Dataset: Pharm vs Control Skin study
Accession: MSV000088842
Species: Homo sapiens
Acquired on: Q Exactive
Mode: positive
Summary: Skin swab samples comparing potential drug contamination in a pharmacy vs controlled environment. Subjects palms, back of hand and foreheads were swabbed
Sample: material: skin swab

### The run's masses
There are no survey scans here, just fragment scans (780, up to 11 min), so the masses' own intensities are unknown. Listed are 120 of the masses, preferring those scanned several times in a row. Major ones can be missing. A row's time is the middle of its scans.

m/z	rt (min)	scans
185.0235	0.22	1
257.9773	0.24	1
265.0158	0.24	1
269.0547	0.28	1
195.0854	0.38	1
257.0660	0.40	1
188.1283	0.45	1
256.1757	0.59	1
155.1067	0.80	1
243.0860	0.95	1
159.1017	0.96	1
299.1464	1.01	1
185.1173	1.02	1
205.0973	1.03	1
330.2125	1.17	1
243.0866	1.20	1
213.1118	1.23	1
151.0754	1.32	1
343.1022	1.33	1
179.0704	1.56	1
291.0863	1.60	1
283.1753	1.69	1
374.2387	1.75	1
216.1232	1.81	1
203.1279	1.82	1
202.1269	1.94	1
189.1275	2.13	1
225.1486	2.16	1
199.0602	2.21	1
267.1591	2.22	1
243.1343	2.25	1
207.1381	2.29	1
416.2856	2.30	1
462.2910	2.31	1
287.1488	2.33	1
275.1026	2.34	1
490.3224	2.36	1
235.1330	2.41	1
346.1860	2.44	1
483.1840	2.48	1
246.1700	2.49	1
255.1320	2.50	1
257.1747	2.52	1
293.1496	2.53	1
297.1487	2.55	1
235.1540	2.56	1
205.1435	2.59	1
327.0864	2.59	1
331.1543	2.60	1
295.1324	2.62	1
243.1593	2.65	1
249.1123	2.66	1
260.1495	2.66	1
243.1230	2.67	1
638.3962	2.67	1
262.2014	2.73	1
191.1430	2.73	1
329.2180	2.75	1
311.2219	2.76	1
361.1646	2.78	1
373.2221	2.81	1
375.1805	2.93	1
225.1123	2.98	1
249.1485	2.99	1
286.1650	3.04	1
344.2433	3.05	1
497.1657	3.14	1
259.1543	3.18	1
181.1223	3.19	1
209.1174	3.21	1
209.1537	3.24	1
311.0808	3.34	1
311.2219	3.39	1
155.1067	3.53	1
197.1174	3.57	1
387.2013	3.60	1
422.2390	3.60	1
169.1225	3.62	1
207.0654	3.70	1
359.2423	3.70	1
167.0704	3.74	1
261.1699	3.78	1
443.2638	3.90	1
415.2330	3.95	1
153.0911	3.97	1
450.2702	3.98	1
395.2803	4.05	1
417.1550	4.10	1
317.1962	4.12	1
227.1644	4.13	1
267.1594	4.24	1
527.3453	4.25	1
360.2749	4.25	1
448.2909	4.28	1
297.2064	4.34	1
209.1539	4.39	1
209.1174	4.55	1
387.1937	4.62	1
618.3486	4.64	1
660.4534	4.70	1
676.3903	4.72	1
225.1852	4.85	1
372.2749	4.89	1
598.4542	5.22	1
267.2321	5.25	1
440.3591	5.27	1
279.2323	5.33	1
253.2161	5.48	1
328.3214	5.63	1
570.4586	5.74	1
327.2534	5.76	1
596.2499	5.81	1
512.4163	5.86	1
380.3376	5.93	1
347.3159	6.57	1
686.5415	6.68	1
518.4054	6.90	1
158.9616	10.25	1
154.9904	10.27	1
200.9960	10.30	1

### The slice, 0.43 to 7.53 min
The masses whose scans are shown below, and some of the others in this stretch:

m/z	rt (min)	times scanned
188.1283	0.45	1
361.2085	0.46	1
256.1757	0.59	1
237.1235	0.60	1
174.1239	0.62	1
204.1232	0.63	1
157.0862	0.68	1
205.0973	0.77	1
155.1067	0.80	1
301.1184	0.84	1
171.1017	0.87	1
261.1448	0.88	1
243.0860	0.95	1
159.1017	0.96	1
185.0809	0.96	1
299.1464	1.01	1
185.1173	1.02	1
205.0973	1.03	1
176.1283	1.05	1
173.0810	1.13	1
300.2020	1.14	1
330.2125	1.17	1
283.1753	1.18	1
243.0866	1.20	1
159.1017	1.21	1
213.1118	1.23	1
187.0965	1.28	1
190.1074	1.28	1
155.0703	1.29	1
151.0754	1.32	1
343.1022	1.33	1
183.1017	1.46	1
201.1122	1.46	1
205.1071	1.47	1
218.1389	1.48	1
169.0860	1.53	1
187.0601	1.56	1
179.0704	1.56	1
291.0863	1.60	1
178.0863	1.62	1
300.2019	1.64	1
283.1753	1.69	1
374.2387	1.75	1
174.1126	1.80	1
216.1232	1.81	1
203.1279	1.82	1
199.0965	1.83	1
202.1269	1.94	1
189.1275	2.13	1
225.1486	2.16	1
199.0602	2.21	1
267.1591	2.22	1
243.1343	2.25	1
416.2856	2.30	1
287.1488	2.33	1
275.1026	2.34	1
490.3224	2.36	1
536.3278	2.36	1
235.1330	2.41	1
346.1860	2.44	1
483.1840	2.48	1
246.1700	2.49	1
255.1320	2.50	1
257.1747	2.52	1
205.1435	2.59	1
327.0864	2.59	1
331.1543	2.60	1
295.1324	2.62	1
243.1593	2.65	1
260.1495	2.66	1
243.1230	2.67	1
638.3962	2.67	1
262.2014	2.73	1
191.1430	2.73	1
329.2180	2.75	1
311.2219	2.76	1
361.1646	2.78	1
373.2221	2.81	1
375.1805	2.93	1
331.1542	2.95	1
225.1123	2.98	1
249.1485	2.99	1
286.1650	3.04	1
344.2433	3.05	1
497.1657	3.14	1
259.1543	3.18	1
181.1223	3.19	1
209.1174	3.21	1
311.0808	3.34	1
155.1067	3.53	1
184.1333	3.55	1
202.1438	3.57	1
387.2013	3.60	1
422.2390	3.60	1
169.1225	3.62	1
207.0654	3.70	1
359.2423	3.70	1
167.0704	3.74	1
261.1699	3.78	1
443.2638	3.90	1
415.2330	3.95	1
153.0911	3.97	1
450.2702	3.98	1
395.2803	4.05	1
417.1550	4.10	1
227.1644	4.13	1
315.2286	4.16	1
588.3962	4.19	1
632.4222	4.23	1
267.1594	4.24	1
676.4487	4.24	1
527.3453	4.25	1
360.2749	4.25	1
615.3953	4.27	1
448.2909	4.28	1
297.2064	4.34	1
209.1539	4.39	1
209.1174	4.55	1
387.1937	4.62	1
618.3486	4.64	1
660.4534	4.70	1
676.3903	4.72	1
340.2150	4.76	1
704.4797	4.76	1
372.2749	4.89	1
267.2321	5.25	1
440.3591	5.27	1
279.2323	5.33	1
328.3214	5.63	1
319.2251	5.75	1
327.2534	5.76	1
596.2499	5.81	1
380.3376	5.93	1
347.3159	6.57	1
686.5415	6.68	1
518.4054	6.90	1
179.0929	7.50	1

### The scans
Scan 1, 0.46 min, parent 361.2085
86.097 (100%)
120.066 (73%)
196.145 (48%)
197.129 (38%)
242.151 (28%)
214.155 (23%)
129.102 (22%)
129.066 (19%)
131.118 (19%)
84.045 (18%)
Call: Likely formula C15H28N4O6 ([M+H]+, ion C15H29N4O6+). Estimated probability 0.95.
Candidates for C15H28N4O6 [M+H]+, with the chance of each: 0.11 Gln-Leu-Thr, CC(C)CC(NC(=O)C(N)CCC(N)=O)C(=O)NC(C(=O)O)C(C)O | 0.08 Gln-Ile-Thr, CCC(C)C(NC(=O)C(N)CCC(N)=O)C(=O)NC(C(=O)O)C(C)O | 0.81 something else
Fragment ions: 84.045: C4H6NO+ | 86.097: C5H12N+ | 120.066: C4H10NO3+ | 129.066: C5H9N2O2+ | 129.102: C6H13N2O+ | 131.118: C6H15N2O+ | 196.145: C10H18N3O+ | 197.129: C10H17N2O2+ | 214.155: C10H20N3O2+ | 242.151: C11H20N3O3+

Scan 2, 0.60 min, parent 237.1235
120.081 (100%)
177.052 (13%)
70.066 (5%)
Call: Likely formula C12H16N2O3 ([M+H]+, ion C12H17N2O3+). Estimated probability 0.88.
Fragment ions: 70.066: C4H8N+ | 120.081: C8H10N+

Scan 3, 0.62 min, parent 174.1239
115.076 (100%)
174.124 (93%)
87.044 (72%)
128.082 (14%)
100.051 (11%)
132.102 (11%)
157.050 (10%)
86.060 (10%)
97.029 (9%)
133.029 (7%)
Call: Likely formula C7H15N3O2 ([M+H]+, ion C7H16N3O2+). Estimated probability 0.98. Likely class: Carboxylic acids and derivatives.
Candidates for C7H15N3O2 [M+H]+, with the chance of each: 0.17 ethyl 4-(diaminomethylideneamino)butanoate, CCOC(=O)CCCNC(=N)N (in silico) | 0.83 something else
Fragment ions: 86.060: C4H8NO+ (loss of C3H8N2O) | 87.044: C4H7O2+ (loss of C3H9N3) | 100.051: C3H6N3O+ (loss of C4H10O) | 115.076: C6H11O2+ (loss of CH5N3) | 128.082: C5H10N3O+ (loss of C2H6O) | 132.102: C6H14NO2+ (loss of CH2N2) | 174.124: C7H16N3O2+ precursor

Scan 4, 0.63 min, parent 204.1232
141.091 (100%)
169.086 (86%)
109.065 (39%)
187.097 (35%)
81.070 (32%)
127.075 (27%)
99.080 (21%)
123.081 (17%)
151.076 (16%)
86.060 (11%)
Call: Ion formula C9H18NO4+; adduct and structure open. Estimated probability 1.00.
Fragment ions: 81.070: C6H9+ | 99.080: C6H11O+ | 109.065: C7H9O+ | 123.081: C8H11O+ | 127.075: C7H11O2+ (loss of C2H7NO2) | 141.091: C8H13O2+ (loss of CH5NO2) | 151.076: C9H11O2+ (loss of 2 H2O + NH3) | 169.086: C9H13O3+ (loss of H2O + NH3) | 187.097: C9H15O4+ (loss of NH3)

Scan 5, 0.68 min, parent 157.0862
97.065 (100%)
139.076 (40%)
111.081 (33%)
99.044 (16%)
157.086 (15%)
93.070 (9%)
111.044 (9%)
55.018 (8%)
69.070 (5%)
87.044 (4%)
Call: Likely formula C8H12O3 ([M+H]+, ion C8H13O3+). Estimated probability 0.90.
Candidates for C8H12O3 [M+H]+, with the chance of each: 0.14 6-(2-oxopropyl)oxan-2-one, CC(=O)CC1CCCC(=O)O1 | 0.08 5-butanoyloxolan-2-one, CCCC(=O)C1CCC(=O)O1 | 0.04 3-(3-oxobutyl)oxolan-2-one, CC(=O)CCC1CCOC1=O | 0.74 something else
Fragment ions: 55.018: C3H3O+ | 69.070: C5H9+ (loss of C3H4O3) | 87.044: C4H7O2+ (loss of C4H6O) | 93.070: C7H9+ (loss of CH2O2 + H2O) | 97.065: C6H9O+ (loss of C2H4O2) | 99.044: C5H7O2+ (loss of C3H6O) | 111.044: C6H7O2+ (loss of C2H6O) | 111.081: C7H11O+ (loss of CH2O2) | 139.076: C8H11O2+ (loss of H2O) | 157.086: C8H13O3+ precursor

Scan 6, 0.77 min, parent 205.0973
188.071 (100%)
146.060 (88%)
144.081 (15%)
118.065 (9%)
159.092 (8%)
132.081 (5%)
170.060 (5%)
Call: Tryptophan, C11H12N2O2, [M+H]+, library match (level 2). SMILES NC(Cc1c[nH]c2ccccc12)C(=O)O The isomer O=C(O)CNCc1c[nH]c2ccccc12 fits about as well. Belongs to Indoles and derivatives.
Fragment ions: 118.065: C8H8N+ (loss of C3H5NO2) | 132.081: C9H10N+ (loss of C2H3NO2) | 144.081: C10H10N+ (loss of CH3NO2) | 146.060: C9H8NO+ (loss of C2H5NO) | 159.092: C10H11N2+ (loss of CH2O2) | 170.060: C11H8NO+ (loss of H2O + NH3) | 188.071: C11H10NO2+ (loss of NH3)

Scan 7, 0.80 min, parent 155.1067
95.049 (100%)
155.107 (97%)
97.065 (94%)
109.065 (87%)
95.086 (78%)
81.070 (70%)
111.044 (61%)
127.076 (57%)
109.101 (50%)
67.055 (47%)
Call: Likely formula C9H14O2 ([M+H]+, ion C9H15O2+). Estimated probability 0.82.
Fragment ions: 67.055: C5H7+ (loss of C4H8O2) | 81.070: C6H9+ (loss of C3H6O2) | 95.049: C6H7O+ (loss of C3H8O) | 95.086: C7H11+ (loss of C2H4O2) | 97.065: C6H9O+ (loss of C3H6O) | 109.065: C7H9O+ (loss of C2H6O) | 109.101: C8H13+ (loss of CH2O2) | 111.044: C6H7O2+ (loss of C3H8) | 127.076: C7H11O2+ (loss of C2H4) | 155.107: C9H15O2+ precursor

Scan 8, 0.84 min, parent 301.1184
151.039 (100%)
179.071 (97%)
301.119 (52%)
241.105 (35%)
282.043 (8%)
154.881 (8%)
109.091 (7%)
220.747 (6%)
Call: Ion formula probably C16H17N2O4+. Estimated probability 0.82.
Fragment ions: 151.039: C8H7O3+ | 179.071: C10H11O3+ | 301.119: C16H17N2O4+ precursor

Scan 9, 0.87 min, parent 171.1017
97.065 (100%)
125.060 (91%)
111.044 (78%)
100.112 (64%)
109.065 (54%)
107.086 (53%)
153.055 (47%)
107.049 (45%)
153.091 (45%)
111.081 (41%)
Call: Likely formula C9H14O3 ([M+H]+, ion C9H15O3+). Estimated probability 0.93.
Fragment ions: 97.065: C6H9O+ (loss of C3H6O2) | 107.049: C7H7O+ | 107.086: C8H11+ (loss of CH2O2 + H2O) | 109.065: C7H9O+ (loss of C2H6O2) | 111.044: C6H7O2+ (loss of C3H8O) | 111.081: C7H11O+ (loss of C2H4O2) | 125.060: C7H9O2+ (loss of C2H6O) | 153.091: C9H13O2+ (loss of H2O)

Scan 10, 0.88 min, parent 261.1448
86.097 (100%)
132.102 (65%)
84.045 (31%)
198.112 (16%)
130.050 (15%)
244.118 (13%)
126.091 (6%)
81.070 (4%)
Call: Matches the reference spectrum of gamma-Glutamylleucine. Formula C11H20N2O5, ion [M+H]+, structure CC(C)CC(NC(=O)CCC(N)C(=O)O)C(=O)O. No standard was run, so an isomer is possible. Class: Organic acids and derivatives / Carboxylic acids and derivatives.
Fragment ions: 84.045: C4H6NO+ | 86.097: C5H12N+ | 130.050: C5H8NO3+ | 132.102: C6H14NO2+ | 198.112: C10H16NO3+ (loss of CH5NO2) | 244.118: C11H18NO5+ (loss of NH3)

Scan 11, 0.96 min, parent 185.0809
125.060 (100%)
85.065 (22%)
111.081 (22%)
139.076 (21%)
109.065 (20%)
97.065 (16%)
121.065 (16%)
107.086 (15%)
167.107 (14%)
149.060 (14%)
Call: Likely formula C9H12O4 ([M+H]+, ion C9H13O4+). Estimated probability 0.86.
Fragment ions: 85.065: C5H9O+ | 97.065: C6H9O+ (loss of C3H4O3) | 107.086: C8H11+ (loss of CH2O4) | 109.065: C7H9O+ (loss of C2H4O3) | 111.081: C7H11O+ (loss of C2H2O3) | 121.065: C8H9O+ (loss of CH2O2 + H2O) | 125.060: C7H9O2+ (loss of C2H4O2) | 139.076: C8H11O2+ (loss of CH2O2) | 149.060: C9H9O2+ (loss of 2 H2O)

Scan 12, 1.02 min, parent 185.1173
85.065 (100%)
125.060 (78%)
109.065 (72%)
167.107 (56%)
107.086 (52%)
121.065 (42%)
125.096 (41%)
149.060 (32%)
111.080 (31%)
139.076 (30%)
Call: Likely formula C10H16O3 ([M+H]+, ion C10H17O3+). Estimated probability 0.79.
Fragment ions: 85.065: C5H9O+ | 107.086: C8H11+ (loss of C2H6O3) | 109.065: C7H9O+ (loss of C3H8O2) | 111.080: C7H11O+ (loss of C3H6O2) | 121.065: C8H9O+ | 125.060: C7H9O2+ (loss of C3H8O) | 125.096: C8H13O+ (loss of C2H4O2) | 139.076: C8H11O2+ (loss of C2H6O) | 167.107: C10H15O2+ (loss of H2O)

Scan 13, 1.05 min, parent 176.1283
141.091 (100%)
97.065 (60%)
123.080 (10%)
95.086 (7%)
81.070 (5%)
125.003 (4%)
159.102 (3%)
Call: Likely formula C8H14O3 ([M+NH4]+, ion C8H18NO3+). Estimated probability 0.91.
Fragment ions: 81.070: C6H9+ | 95.086: C7H11+ | 97.065: C6H9O+ | 123.080: C8H11O+ (loss of 2 H2O + NH3) | 141.091: C8H13O2+ (loss of H2O + NH3)

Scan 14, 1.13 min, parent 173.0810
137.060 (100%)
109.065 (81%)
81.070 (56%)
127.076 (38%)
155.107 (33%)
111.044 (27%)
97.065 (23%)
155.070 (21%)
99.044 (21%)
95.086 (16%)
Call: Ion formula C8H13O4+; adduct and structure open. Estimated probability 1.00.
Fragment ions: 81.070: C6H9+ (loss of C2H4O4) | 95.086: C7H11+ (loss of CH2O4) | 97.065: C6H9O+ (loss of C2H4O3) | 99.044: C5H7O2+ (loss of C3H6O2) | 109.065: C7H9O+ (loss of CH2O2 + H2O) | 111.044: C6H7O2+ (loss of C2H6O2) | 127.076: C7H11O2+ (loss of CH2O2) | 137.060: C8H9O2+ (loss of 2 H2O) | 155.070: C8H11O3+ (loss of H2O)

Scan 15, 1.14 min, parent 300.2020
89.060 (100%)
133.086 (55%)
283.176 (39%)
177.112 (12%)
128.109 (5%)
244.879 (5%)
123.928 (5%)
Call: Best structure, with high confidence: Hexaethylene glycol, OCCOCCOCCOCCOCCOCCO (C12H26O7, [M+NH4]+). Estimated probability 0.93. Likely class: Organooxygen compounds.
Candidates for C12H26O7 [M+NH4]+, with the chance of each: 0.93 Hexaethylene glycol, OCCOCCOCCOCCOCCOCCO | 0.07 something else
Fragment ions: 89.060: C4H9O2+ from *CCOCCO | 133.086: C6H13O3+ from *CCOCCOCCO | 283.176: C12H27O7+ (loss of NH3)

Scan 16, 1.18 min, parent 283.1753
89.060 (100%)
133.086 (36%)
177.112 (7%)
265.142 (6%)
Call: Comes out with scan 15, and the two masses fit one molecule, C12H26O7, as [M+NH4]+ there and [M+H]+ here. [M+H]+ of C12H26O7, probably Hexaethylene glycol, OCCOCCOCCOCCOCCOCCO. Estimated probability 0.82. Likely class: Organooxygen compounds.
Candidates for C12H26O7 [M+H]+, with the chance of each: 0.82 Hexaethylene glycol, OCCOCCOCCOCCOCCOCCO | 0.18 something else
Fragment ions: 89.060: C4H9O2+ from *CCOCCO | 133.086: C6H13O3+ from *CCOCCOCCO | 177.112: C8H17O4+ from *CCOCCOCCOCCO

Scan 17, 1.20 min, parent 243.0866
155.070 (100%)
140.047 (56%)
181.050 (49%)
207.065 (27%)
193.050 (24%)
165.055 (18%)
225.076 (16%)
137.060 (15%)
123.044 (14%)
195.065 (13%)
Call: Likely formula C11H14O6 ([M+H]+, ion C11H15O6+). Estimated probability 0.99. Likely class: Organooxygen compounds.
Candidates for C11H14O6 [M+H]+, with the chance of each: 0.48 2,3-dihydroxy-1-(4-hydroxy-3,5-dimethoxyphenyl)propan-1-one, COc1cc(C(=O)C(O)CO)cc(OC)c1O | 0.04 methyl 2-hydroxy-2-(4-hydroxy-3,5-dimethoxyphenyl)acetate, COC(=O)C(O)c1cc(OC)c(O)c(OC)c1 | 0.48 something else
Fragment ions: 123.044: C7H7O2+ | 137.060: C8H9O2+ | 140.047: C7H8O3+• | 155.070: C8H11O3+ (loss of C3H4O3) | 165.055: C9H9O3+ (loss of C2H6O3) | 181.050: C9H9O4+ (loss of C2H6O2) | 193.050: C10H9O4+ | 195.065: C10H11O4+ (loss of CH4O2) | 207.065: C11H11O4+ (loss of 2 H2O) | 225.076: C11H13O5+ (loss of H2O)

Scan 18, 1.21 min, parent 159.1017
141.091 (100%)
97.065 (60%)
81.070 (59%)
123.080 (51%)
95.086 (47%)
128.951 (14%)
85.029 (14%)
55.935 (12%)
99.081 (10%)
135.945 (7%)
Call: Likely formula C8H14O3 ([M+H]+, ion C8H15O3+). Estimated probability 0.93.
Fragment ions: 81.070: C6H9+ (loss of C2H6O3) | 85.029: C4H5O2+ (loss of C4H10O) | 95.086: C7H11+ (loss of CH2O2 + H2O) | 97.065: C6H9O+ (loss of C2H6O2) | 99.081: C6H11O+ (loss of C2H4O2) | 123.080: C8H11O+ (loss of 2 H2O) | 141.091: C8H13O2+ (loss of H2O)

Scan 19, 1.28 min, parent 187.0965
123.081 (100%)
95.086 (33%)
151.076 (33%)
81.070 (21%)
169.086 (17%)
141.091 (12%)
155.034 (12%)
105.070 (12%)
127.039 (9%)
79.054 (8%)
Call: Likely formula C9H14O4 ([M+H]+, ion C9H15O4+). Estimated probability 0.95.
Candidates for C9H14O4 [M+H]+, with the chance of each: 0.06 3-(7-oxooxepan-2-yl)propanoic acid, O=C(O)CCC1CCCCC(=O)O1 | 0.94 something else
Fragment ions: 79.054: C6H7+ | 81.070: C6H9+ | 95.086: C7H11+ (loss of C2H4O4) | 105.070: C8H9+ | 123.081: C8H11O+ (loss of CH2O2 + H2O) | 127.039: C6H7O3+ (loss of C3H8O) | 141.091: C8H13O2+ (loss of CH2O2) | 151.076: C9H11O2+ (loss of 2 H2O) | 169.086: C9H13O3+ (loss of H2O)

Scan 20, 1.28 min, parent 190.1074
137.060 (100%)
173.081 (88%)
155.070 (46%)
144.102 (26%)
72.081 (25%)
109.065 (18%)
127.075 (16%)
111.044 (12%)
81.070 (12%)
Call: Ion formula C8H16NO4+; adduct and structure open. Estimated probability 1.00.
Fragment ions: 81.070: C6H9+ | 109.065: C7H9O+ | 111.044: C6H7O2+ | 127.075: C7H11O2+ (loss of CH5NO2) | 137.060: C8H9O2+ (loss of 2 H2O + NH3) | 155.070: C8H11O3+ (loss of H2O + NH3) | 173.081: C8H13O4+ (loss of NH3)

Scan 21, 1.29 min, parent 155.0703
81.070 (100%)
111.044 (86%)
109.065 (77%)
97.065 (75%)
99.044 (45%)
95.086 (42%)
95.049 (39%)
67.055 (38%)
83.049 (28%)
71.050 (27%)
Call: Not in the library, but it fragments like 2-(hydroxymethyl)benzoic acid (O=C(O)c1ccccc1CO) offset by +2.0157 = +H2. Likely C8H10O3, observed as [M+H]+. Reads as two more hydrogens (a reduced form). The scaffold is a hypothesis.
Fragment ions: 67.055: C5H7+ (loss of C3H4O3) | 71.050: C4H7O+ (loss of C4H4O2) | 81.070: C6H9+ (loss of C2H2O3) | 83.049: C5H7O+ (loss of C3H4O2) | 95.049: C6H7O+ (loss of C2H4O2) | 97.065: C6H9O+ (loss of C2H2O2) | 99.044: C5H7O2+ (loss of C3H4O) | 109.065: C7H9O+ (loss of CH2O2) | 111.044: C6H7O2+ (loss of C2H4O)

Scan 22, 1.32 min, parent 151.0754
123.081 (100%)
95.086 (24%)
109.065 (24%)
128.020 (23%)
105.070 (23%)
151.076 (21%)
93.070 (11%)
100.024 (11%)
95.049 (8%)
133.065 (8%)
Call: Appears at about the same time as scan 19, and the two masses fit one molecule, C9H14O4, as [M+H]+ there and [M+H-2H2O]+ here. The ion is then C9H11O2+.
Fragment ions: 93.070: C7H9+ (loss of C2H2O2) | 95.049: C6H7O+ (loss of C3H4O) | 95.086: C7H11+ (loss of C2O2) | 105.070: C8H9+ (loss of CH2O2) | 109.065: C7H9O+ (loss of C2H2O) | 123.081: C8H11O+ (loss of CO) | 133.065: C9H9O+ (loss of H2O) | 151.076: C9H11O2+ precursor

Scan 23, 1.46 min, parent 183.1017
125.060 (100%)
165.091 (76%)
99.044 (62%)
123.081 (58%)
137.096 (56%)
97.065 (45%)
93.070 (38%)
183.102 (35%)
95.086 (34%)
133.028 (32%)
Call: Ion formula C10H15O3+; adduct and structure open. Estimated probability 1.00.
Fragment ions: 93.070: C7H9+ (loss of C3H6O3) | 95.086: C7H11+ (loss of C3H4O3) | 97.065: C6H9O+ (loss of C4H6O2) | 99.044: C5H7O2+ (loss of C5H8O) | 123.081: C8H11O+ (loss of C2H4O2) | 125.060: C7H9O2+ (loss of C3H6O) | 137.096: C9H13O+ (loss of CH2O2) | 165.091: C10H13O2+ (loss of H2O) | 183.102: C10H15O3+ precursor

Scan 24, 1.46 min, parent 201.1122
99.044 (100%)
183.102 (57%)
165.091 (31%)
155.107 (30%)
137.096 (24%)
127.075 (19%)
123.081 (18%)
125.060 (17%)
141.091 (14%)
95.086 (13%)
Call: Likely formula C10H16O4 ([M+H]+, ion C10H17O4+). Estimated probability 0.92.
Candidates for C10H16O4 [M+H]+, with the chance of each: 0.31 6,9-dioxo-decanoic acid, CC(=O)CCC(=O)CCCCC(=O)O | 0.69 something else
Fragment ions: 95.086: C7H11+ | 99.044: C5H7O2+ | 123.081: C8H11O+ (loss of C2H6O3) | 125.060: C7H9O2+ (loss of C3H8O2) | 127.075: C7H11O2+ (loss of C3H6O2) | 137.096: C9H13O+ (loss of CH2O2 + H2O) | 141.091: C8H13O2+ (loss of C2H4O2) | 155.107: C9H15O2+ (loss of CH2O2) | 165.091: C10H13O2+ (loss of 2 H2O) | 183.102: C10H15O3+ (loss of H2O)

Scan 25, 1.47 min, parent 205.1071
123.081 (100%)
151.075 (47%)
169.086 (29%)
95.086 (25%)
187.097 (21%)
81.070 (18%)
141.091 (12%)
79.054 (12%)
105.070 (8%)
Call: Likely formula C9H16O5 ([M+H]+, ion C9H17O5+). Estimated probability 0.99.
Candidates for C9H16O5 [M+H]+, with the chance of each: 0.15 4-hydroxynonanedioic acid, O=C(O)CCCCC(O)CCC(=O)O | 0.08 3-hydroxynonanedioic acid, O=C(O)CCCCCC(O)CC(=O)O (in silico) | 0.07 2-hydroxynonanedioic acid, O=C(O)CCCCCCC(O)C(=O)O | 0.70 something else
Fragment ions: 79.054: C6H7+ | 81.070: C6H9+ | 95.086: C7H11+ | 105.070: C8H9+ | 123.081: C8H11O+ | 141.091: C8H13O2+ (loss of CH2O2 + H2O) | 151.075: C9H11O2+ (loss of 3 H2O) | 169.086: C9H13O3+ (loss of 2 H2O) | 187.097: C9H15O4+ (loss of H2O)

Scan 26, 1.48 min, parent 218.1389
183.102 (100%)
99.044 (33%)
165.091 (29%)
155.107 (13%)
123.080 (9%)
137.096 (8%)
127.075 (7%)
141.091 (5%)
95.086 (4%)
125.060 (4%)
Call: Elutes with scan 24, and together they fit one molecule, C10H16O4, as [M+H]+ there and [M+NH4]+ here. So this ion is probably C10H20NO4+.
Candidates for C10H16O4 [M+NH4]+, with the chance of each: 0.22 6,9-dioxo-decanoic acid, CC(=O)CCC(=O)CCCCC(=O)O | 0.78 something else
Fragment ions: 95.086: C7H11+ | 99.044: C5H7O2+ | 123.080: C8H11O+ | 127.075: C7H11O2+ (loss of C3H9NO2) | 137.096: C9H13O+ | 141.091: C8H13O2+ (loss of C2H7NO2) | 155.107: C9H15O2+ (loss of CH5NO2) | 165.091: C10H13O2+ (loss of 2 H2O + NH3) | 183.102: C10H15O3+ (loss of H2O + NH3)

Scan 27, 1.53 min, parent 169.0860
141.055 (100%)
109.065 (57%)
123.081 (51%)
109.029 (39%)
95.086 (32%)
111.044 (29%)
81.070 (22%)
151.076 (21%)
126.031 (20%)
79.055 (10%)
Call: Ion formula C9H13O3+; adduct and structure open. Possibly formed in the source. Estimated probability 1.00.
Fragment ions: 79.055: C6H7+ (loss of C3H6O3) | 81.070: C6H9+ (loss of C3H4O3) | 95.086: C7H11+ (loss of C2H2O3) | 109.029: C6H5O2+ (loss of C3H8O) | 109.065: C7H9O+ (loss of C2H4O2) | 111.044: C6H7O2+ (loss of C3H6O) | 123.081: C8H11O+ (loss of CH2O2) | 126.031: C6H6O3+• | 141.055: C7H9O3+ (loss of C2H4) | 151.076: C9H11O2+ (loss of H2O)

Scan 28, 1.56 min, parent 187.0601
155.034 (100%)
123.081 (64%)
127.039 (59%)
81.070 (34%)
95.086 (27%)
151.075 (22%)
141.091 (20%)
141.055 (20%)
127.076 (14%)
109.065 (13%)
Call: Likely formula C8H10O5 ([M+H]+, ion C8H11O5+). Estimated probability 0.83.
Candidates for C8H10O5 [M+H]+, with the chance of each: 0.18 methyl 2-(3-methoxy-5-oxo-2H-furan-2-yl)acetate, COC(=O)CC1OC(=O)C=C1OC | 0.82 something else
Fragment ions: 81.070: C6H9+ | 109.065: C7H9O+ (loss of CH2O4) | 127.039: C6H7O3+ (loss of C2H4O2) | 141.055: C7H9O3+ (loss of CH2O2) | 155.034: C7H7O4+ (loss of CH4O)

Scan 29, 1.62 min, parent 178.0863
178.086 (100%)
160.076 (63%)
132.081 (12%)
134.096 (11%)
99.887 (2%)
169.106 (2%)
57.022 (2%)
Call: Likely formula C10H11NO2 ([M+H]+, ion C10H12NO2+). Estimated probability 0.88.
Candidates for C10H11NO2 [M+H]+, with the chance of each: 0.06 CN1CC23CC1C=CC2=CC(=O)O3 | 0.06 3-(methylaminomethyl)-3H-2-benzofuran-1-one, CNCC1OC(=O)c2ccccc21 | 0.88 something else
Fragment ions: 132.081: C9H10N+ (loss of CH2O2) | 134.096: C9H12N+ (loss of CO2) | 160.076: C10H10NO+ (loss of H2O) | 178.086: C10H12NO2+ precursor

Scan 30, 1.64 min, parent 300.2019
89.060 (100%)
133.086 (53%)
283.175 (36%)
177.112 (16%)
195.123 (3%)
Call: Best structure, with high confidence: Hexaethylene glycol, OCCOCCOCCOCCOCCOCCO (C12H26O7, [M+NH4]+). Estimated probability 0.95. Likely class: Organooxygen compounds.
Candidates for C12H26O7 [M+NH4]+, with the chance of each: 0.95 Hexaethylene glycol, OCCOCCOCCOCCOCCOCCO | 0.05 something else
Fragment ions: 89.060: C4H9O2+ from *CCOCCO | 133.086: C6H13O3+ from *CCOCCOCCO | 283.175: C12H27O7+ (loss of NH3)

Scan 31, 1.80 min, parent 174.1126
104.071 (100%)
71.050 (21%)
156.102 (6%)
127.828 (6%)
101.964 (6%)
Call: Likely formula C8H15NO3 ([M+H]+, ion C8H16NO3+). Estimated probability 0.93. Likely class: Carboxylic acids and derivatives.
Fragment ions: 71.050: C4H7O+ | 104.071: C4H10NO2+ (loss of C4H6O) | 156.102: C8H14NO2+ (loss of H2O)

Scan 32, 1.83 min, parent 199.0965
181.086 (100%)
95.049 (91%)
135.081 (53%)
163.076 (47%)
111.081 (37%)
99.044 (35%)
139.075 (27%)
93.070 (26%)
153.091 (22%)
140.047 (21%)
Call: Ion formula C10H15O4+; adduct and structure open. Estimated probability 1.00.
Fragment ions: 93.070: C7H9+ | 95.049: C6H7O+ | 99.044: C5H7O2+ | 111.081: C7H11O+ (loss of C3H4O3) | 135.081: C9H11O+ (loss of CH2O2 + H2O) | 139.075: C8H11O2+ (loss of C2H4O2) | 140.047: C7H8O3+• | 153.091: C9H13O2+ (loss of CH2O2) | 163.076: C10H11O2+ (loss of 2 H2O) | 181.086: C10H13O3+ (loss of H2O)

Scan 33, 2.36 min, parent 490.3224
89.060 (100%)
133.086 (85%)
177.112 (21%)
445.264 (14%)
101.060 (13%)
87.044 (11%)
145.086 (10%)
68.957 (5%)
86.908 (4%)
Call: Likely formula C21H44O11 ([M+NH4]+, ion C21H48NO11+). Estimated probability 0.90.
Fragment ions: 87.044: C4H7O2+ | 89.060: C4H9O2+ | 101.060: C5H9O2+ | 133.086: C6H13O3+ | 145.086: C7H13O3+ | 177.112: C8H17O4+ | 445.264: C19H41O11+ (loss of C2H7N)

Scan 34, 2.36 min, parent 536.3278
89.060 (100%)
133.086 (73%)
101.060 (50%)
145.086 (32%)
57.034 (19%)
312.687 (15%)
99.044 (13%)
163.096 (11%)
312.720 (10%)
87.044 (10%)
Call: Likely formula C22H46O13 ([M+NH4]+, ion C22H50NO13+). Estimated probability 0.86.
Candidates for C22H46O13 [M+NH4]+, with the chance of each: 0.09 OCCOCCOCCOCCOCC(O)COCC(O)COCCOCCOCCOCCO (in silico) | 0.05 OCCOCCOCCOCC(O)COCCOCCOCC(O)COCCOCCOCCO (in silico) | 0.03 OCCOCC(COCCO)(COCCO)COCC(COCCO)(COCCO)COCCO | 0.83 something else
Fragment ions: 57.034: C3H5O+ | 87.044: C4H7O2+ | 89.060: C4H9O2+ | 99.044: C5H7O2+ | 101.060: C5H9O2+ | 133.086: C6H13O3+ | 145.086: C7H13O3+ | 163.096: C7H15O4+

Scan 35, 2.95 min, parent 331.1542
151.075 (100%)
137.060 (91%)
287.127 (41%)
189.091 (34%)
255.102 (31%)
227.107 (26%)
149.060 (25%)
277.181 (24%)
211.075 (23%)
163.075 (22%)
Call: Likely formula C19H22O5 ([M+H]+, ion C19H23O5+). Estimated probability 0.76.
Fragment ions: 137.060: C8H9O2+ | 149.060: C9H9O2+ | 151.075: C9H11O2+ | 163.075: C10H11O2+ | 189.091: C12H13O2+ | 211.075: C14H11O2+ | 227.107: C15H15O2+ | 255.102: C16H15O3+ (loss of C3H8O2)

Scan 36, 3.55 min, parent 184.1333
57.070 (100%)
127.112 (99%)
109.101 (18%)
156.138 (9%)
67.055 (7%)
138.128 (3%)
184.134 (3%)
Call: [M+H-H2O]+ of C10H19NO3; best candidate, uncertain: Capryloylglycine, CCCCCCCC(=O)NCC(=O)O. Estimated probability 0.59.
Candidates for C10H19NO3 [M+H-H2O]+, with the chance of each: 0.59 Capryloylglycine, CCCCCCCC(=O)NCC(=O)O | 0.41 something else
Fragment ions: 57.070: C4H9+ | 67.055: C5H7+ | 109.101: C8H13+ (loss of C2H5NO2) | 127.112: C8H15O+ (loss of C2H3NO) | 156.138: C9H18NO+ (loss of CO) | 184.134: C10H18NO2+ precursor

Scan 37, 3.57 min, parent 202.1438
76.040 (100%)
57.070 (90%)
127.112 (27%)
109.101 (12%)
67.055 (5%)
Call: Elutes with scan 36, and the two masses fit one molecule, C10H19NO3, as [M+H-H2O]+ there and [M+H]+ here. C10H19NO3, seen as [M+H]+. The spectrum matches Capryloylglycine, CCCCCCCC(O)=NCC(=O)O (MSI level 2). Class: Carboxylic acids and derivatives.
Fragment ions: 57.070: C4H9+ from *CCCC | 67.055: C5H7+ | 76.040: C2H6NO2+ | 109.101: C8H13+ (loss of C2H7NO3) | 127.112: C8H15O+ (loss of C2H5NO2)

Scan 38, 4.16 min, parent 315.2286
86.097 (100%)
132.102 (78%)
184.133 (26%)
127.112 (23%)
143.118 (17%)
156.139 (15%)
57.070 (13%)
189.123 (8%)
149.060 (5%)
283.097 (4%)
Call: Likely formula C16H30N2O4 ([M+H]+, ion C16H31N2O4+). Estimated probability 0.98. Likely class: Carboxylic acids and derivatives.
Candidates for C16H30N2O4 [M+H]+, with the chance of each: 0.15 CCCCCCCC(=O)NCC(=O)NC(CC(C)C)C(=O)O (in silico) | 0.85 something else
Fragment ions: 57.070: C4H9+ | 86.097: C5H12N+ | 127.112: C8H15O+ | 132.102: C6H14NO2+ | 143.118: C7H15N2O+ | 149.060: C9H9O2+ | 156.139: C9H18NO+ | 184.133: C10H18NO2+ | 189.123: C8H17N2O3+

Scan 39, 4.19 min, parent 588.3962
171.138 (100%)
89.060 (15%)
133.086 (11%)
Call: Likely formula C27H54O12 ([M+NH4]+, ion C27H58NO12+). Estimated probability 0.99. Likely class: Glycerolipids.
Candidates for C27H54O12 [M+NH4]+, with the chance of each: 0.48 CCCCCCCC(=O)OCCOCCOCCOCCOCC(O)COCCOCCOCCOCCO | 0.08 CCCCCCCC(=O)OCCOCCOCCOCCOCCOCCOCCOCCOCC(O)CO | 0.44 something else
Fragment ions: 89.060: C4H9O2+ | 133.086: C6H13O3+ | 171.138: C10H19O2+

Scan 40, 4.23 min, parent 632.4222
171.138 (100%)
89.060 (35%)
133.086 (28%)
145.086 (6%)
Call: Likely formula C29H58O13 ([M+NH4]+, ion C29H62NO13+). Estimated probability 0.99. Likely class: Glycerolipids.
Candidates for C29H58O13 [M+NH4]+, with the chance of each: 0.09 CCCCCCCC(=O)OCCOCCOCCOCCOCCOCC(O)COCCOCCOCCOCCO (in silico) | 0.06 CCCCCCCC(=O)OCCOCCOCCOCCOCCOCCOCCOCCOCCOCC(O)CO (in silico) | 0.85 something else
Fragment ions: 89.060: C4H9O2+ | 133.086: C6H13O3+ | 145.086: C7H13O3+ | 171.138: C10H19O2+

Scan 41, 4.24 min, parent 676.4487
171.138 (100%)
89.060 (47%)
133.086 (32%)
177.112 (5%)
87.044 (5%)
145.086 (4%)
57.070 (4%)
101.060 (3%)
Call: Likely formula C31H62O14 ([M+NH4]+, ion C31H66NO14+). Estimated probability 0.99. Likely class: Glycerolipids.
Candidates for C31H62O14 [M+NH4]+, with the chance of each: 0.11 CCCCCCCC(=O)OCCOCCOCCOCCOCCOCCOCC(O)COCCOCCOCCOCCO (in silico) | 0.04 CCCCCCCC(=O)OCCOCCOCCOCCOCCOCCOCCOCCOCCOCCOCC(O)CO (in silico) | 0.03 CCCCCCCC(=O)OCCOCCOCCOCCOCCOCCOCCOCC(O)COCCOCCOCCO (in silico) | 0.82 something else
Fragment ions: 87.044: C4H7O2+ | 89.060: C4H9O2+ | 133.086: C6H13O3+ | 145.086: C7H13O3+ | 171.138: C10H19O2+ | 177.112: C8H17O4+

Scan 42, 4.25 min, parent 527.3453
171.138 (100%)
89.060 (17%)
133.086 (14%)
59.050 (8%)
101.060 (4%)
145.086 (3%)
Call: Small ions: 171.138 C10H19O2+, 133.086 C6H13O3+, 89.060 C4H9O2+, 59.050 C3H7O+.

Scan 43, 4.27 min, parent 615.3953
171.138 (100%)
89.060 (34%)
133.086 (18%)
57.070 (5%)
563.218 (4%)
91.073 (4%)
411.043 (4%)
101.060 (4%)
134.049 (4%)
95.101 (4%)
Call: Appears at about the same time as scan 40, and the two masses fit one molecule, C29H58O13, as [M+NH4]+ there and [M+H]+ here. So this ion is probably C29H59O13+.
Fragment ions: 57.070: C4H9+ | 89.060: C4H9O2+ | 101.060: C5H9O2+ | 133.086: C6H13O3+ | 171.138: C10H19O2+

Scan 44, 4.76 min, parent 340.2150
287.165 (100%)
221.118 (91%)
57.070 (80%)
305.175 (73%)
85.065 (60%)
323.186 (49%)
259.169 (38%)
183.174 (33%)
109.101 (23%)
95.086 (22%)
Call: Small ions: 109.101 C8H13+, 95.086 C7H11+, 85.065 C5H9O+, 57.070 C4H9+.

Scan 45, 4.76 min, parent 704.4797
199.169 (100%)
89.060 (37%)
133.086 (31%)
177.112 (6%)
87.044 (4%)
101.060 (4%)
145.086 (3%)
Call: Ranked ion formulas (unconfirmed): C33H70NO14+ 0.73. If right, neutral C33H66O14, [M+NH4]+. Under C33H70NO14+: assigned ions: 199.169 C12H23O2+, 177.112 C8H17O4+, 133.086 C6H13O3+, 101.060 C5H9O2+, 89.060 C4H9O2+, 87.044 C4H7O2+.

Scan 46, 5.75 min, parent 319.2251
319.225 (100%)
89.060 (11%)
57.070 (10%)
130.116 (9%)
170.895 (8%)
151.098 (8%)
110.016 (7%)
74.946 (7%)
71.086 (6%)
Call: Ion formula C18H32NaO3+; adduct and structure open. This ion alone may not settle the call.

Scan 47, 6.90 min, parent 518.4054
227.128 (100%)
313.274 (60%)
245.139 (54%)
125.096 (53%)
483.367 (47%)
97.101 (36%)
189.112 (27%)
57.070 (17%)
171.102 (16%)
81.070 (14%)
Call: Ion formula probably C28H56NO7+.
Fragment ions: 57.070: C4H9+ | 81.070: C6H9+ | 97.101: C7H13+ | 125.096: C8H13O+ | 171.102: C9H15O3+ | 189.112: C9H17O4+ | 227.128: C12H19O4+ | 245.139: C12H21O5+ | 313.274: C19H37O3+

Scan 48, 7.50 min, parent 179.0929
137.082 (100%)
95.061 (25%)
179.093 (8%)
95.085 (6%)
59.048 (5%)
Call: Likely formula C8H10N4O ([M+H]+, ion C8H11N4O+). Estimated probability 0.90.
Fragment ions: 95.061: C5H7N2+ (loss of C3H4N2O) | 137.082: C6H9N4+ (loss of C2H2O) | 179.093: C8H11N4O+ precursor

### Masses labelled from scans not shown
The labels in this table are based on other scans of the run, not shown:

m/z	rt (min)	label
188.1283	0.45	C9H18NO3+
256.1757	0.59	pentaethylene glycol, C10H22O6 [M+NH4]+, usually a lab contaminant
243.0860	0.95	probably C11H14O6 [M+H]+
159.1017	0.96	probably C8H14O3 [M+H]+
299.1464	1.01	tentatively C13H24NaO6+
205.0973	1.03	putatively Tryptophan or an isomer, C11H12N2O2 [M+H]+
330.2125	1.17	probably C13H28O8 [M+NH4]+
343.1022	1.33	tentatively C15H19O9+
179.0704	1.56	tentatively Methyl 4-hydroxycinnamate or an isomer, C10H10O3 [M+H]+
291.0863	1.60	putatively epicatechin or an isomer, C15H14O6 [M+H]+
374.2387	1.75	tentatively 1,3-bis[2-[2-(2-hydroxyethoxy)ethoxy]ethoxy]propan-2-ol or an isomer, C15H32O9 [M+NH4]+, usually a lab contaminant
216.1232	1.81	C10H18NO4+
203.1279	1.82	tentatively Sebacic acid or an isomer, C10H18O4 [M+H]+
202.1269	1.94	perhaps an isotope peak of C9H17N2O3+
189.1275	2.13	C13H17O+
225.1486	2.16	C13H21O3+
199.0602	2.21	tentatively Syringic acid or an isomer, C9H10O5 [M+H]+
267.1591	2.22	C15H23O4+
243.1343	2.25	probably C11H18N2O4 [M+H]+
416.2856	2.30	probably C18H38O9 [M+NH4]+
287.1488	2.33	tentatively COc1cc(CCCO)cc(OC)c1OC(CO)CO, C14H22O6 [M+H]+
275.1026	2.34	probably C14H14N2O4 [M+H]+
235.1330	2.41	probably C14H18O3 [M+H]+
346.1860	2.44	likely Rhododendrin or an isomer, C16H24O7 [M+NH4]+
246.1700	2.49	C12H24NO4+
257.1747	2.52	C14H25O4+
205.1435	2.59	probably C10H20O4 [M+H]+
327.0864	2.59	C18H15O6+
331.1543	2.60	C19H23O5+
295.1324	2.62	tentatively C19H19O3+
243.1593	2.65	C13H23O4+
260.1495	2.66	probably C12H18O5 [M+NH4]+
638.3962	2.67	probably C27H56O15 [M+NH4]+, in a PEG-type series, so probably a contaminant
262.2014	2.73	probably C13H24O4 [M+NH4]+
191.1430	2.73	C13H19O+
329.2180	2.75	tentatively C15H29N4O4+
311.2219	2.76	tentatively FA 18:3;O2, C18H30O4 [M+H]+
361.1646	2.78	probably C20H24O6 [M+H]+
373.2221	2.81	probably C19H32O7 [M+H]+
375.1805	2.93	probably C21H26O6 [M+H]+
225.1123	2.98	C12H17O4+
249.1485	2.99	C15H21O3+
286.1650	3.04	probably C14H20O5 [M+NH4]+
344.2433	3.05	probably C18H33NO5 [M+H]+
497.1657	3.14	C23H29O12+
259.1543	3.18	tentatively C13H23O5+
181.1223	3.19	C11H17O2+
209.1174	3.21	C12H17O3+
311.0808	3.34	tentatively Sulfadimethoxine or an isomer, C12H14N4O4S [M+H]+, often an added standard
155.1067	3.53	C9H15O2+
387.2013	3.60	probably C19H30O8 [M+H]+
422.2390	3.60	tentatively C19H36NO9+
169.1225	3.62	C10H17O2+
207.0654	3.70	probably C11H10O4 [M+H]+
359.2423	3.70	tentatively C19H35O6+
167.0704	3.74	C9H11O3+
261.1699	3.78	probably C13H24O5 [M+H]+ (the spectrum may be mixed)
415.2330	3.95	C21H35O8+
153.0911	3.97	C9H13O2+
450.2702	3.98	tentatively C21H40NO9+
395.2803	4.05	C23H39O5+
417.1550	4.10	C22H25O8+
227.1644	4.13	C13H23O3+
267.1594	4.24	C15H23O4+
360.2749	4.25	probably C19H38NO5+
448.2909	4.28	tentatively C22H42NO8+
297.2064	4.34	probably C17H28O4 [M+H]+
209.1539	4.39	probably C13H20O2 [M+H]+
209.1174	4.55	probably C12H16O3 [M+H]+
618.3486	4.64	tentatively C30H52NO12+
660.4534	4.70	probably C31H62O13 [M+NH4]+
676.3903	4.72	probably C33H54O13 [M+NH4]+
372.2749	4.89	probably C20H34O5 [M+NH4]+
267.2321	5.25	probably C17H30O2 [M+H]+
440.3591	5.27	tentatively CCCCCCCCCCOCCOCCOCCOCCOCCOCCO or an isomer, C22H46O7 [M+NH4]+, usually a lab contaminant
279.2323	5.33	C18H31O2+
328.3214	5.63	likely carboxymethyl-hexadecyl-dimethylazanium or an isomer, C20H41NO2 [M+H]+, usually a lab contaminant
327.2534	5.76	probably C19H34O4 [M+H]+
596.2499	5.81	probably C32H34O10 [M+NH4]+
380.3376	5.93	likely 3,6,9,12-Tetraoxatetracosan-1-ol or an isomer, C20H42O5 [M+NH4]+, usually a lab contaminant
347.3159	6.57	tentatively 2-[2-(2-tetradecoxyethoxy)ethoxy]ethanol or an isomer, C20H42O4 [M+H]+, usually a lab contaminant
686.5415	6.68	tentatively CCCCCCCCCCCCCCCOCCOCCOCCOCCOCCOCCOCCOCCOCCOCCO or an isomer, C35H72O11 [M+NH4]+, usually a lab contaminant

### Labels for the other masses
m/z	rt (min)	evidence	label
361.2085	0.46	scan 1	probably C15H28N4O6 [M+H]+
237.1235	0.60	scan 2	probably C12H16N2O3 [M+H]+
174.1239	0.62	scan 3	probably C7H15N3O2 [M+H]+
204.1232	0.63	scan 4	C9H18NO4+
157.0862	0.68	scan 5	probably C8H12O3 [M+H]+
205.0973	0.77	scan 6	putatively Tryptophan or an isomer, C11H12N2O2 [M+H]+
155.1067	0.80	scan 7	probably C9H14O2 [M+H]+
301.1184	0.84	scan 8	tentatively C16H17N2O4+
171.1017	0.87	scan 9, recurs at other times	probably C9H14O3 [M+H]+ (perhaps background, or a peak's tail)
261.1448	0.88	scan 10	putatively gamma-Glutamylleucine or an isomer, C11H20N2O5 [M+H]+
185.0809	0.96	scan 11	probably C9H12O4 [M+H]+
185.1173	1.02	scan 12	probably C10H16O3 [M+H]+
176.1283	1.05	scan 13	probably C8H14O3 [M+NH4]+
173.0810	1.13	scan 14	C8H13O4+
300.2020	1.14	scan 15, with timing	probably [M+NH4]+ of the molecule that gives 283.1753 (likely Hexaethylene glycol), usually a lab contaminant
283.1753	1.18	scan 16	likely Hexaethylene glycol, C12H26O7 [M+H]+, usually a lab contaminant
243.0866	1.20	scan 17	probably C11H14O6 [M+H]+
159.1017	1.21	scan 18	probably C8H14O3 [M+H]+
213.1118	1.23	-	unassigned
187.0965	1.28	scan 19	probably C9H14O4 [M+H]+
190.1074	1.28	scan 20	C8H16NO4+
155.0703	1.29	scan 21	probably C8H10O3 [M+H]+
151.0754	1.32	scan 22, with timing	probably [M+H-2H2O]+ of the molecule that gives 187.0965 (C9H14O4)
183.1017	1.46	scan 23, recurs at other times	C10H15O3+ (perhaps background, or a peak's tail)
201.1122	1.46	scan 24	probably C10H16O4 [M+H]+
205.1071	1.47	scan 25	probably C9H16O5 [M+H]+
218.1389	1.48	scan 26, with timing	probably [M+NH4]+ of the molecule that gives 201.1122 (C10H16O4)
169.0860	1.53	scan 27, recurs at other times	C9H13O3+ (perhaps background, or a peak's tail)
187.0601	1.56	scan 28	probably C8H10O5 [M+H]+
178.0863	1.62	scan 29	probably C10H11NO2 [M+H]+
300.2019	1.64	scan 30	Hexaethylene glycol, C12H26O7 [M+NH4]+, usually a lab contaminant
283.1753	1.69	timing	probably [M+H]+ of the molecule that gives 300.2019 (Hexaethylene glycol), usually a lab contaminant
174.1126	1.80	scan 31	probably C8H15NO3 [M+H]+
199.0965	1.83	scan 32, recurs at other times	C10H15O4+ (perhaps background, or a peak's tail)
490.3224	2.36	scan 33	probably C21H44O11 [M+NH4]+
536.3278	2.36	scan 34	probably C22H46O13 [M+NH4]+
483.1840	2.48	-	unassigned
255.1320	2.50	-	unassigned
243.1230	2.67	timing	probably [M+H]+ of the molecule that gives 260.1495 (C12H18O5)
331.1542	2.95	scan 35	probably C19H22O5 [M+H]+
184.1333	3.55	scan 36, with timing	probably [M+H-H2O]+ of the molecule that gives 202.1438 (putatively Capryloylglycine)
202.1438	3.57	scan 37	putatively Capryloylglycine, C10H19NO3 [M+H]+
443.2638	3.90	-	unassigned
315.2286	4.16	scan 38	probably C16H30N2O4 [M+H]+
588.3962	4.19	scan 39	probably C27H54O12 [M+NH4]+, in a PEG-type series, so probably a contaminant
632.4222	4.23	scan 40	probably C29H58O13 [M+NH4]+, in a PEG-type series, so probably a contaminant
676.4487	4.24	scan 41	probably C31H62O14 [M+NH4]+, in a PEG-type series, so probably a contaminant
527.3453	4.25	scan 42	unassigned
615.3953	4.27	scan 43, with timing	probably [M+H]+ of the molecule that gives 632.4222 (C29H58O13), in a PEG-type series, so probably a contaminant
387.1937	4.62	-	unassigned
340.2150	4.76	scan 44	unassigned
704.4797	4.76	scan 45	unassigned
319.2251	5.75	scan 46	probably C18H32NaO3+
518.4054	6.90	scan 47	tentatively C28H56NO7+
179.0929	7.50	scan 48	probably C8H10N4O [M+H]+

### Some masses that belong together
- At 1.18 min, 2 masses probably come from one molecule, likely Hexaethylene glycol (C12H26O7), usually a lab contaminant: 283.1753 [M+H]+ and 300.2020 [M+NH4]+.
- At 1.28 min, 2 masses probably come from one molecule, C9H14O4: 187.0965 [M+H]+ and 151.0754 [M+H-2H2O]+.
- At 1.46 min, 2 masses probably come from one molecule, C10H16O4: 201.1122 [M+H]+ and 218.1389 [M+NH4]+.
- At 1.64 min, 2 masses probably come from one molecule, Hexaethylene glycol (C12H26O7), usually a lab contaminant: 300.2019 [M+NH4]+ and 283.1753 [M+H]+.
- At 2.66 min, 2 masses probably come from one molecule, C12H18O5: 260.1495 [M+NH4]+ and 243.1230 [M+H]+.
- At 3.57 min, 2 masses probably come from one molecule, putatively Capryloylglycine (C10H19NO3): 202.1438 [M+H]+ and 184.1333 [M+H-H2O]+.
- At 4.23 min, 2 masses probably come from one molecule, C29H58O13, in a PEG-type series, so probably a contaminant: 632.4222 [M+NH4]+ and 615.3953 [M+H]+.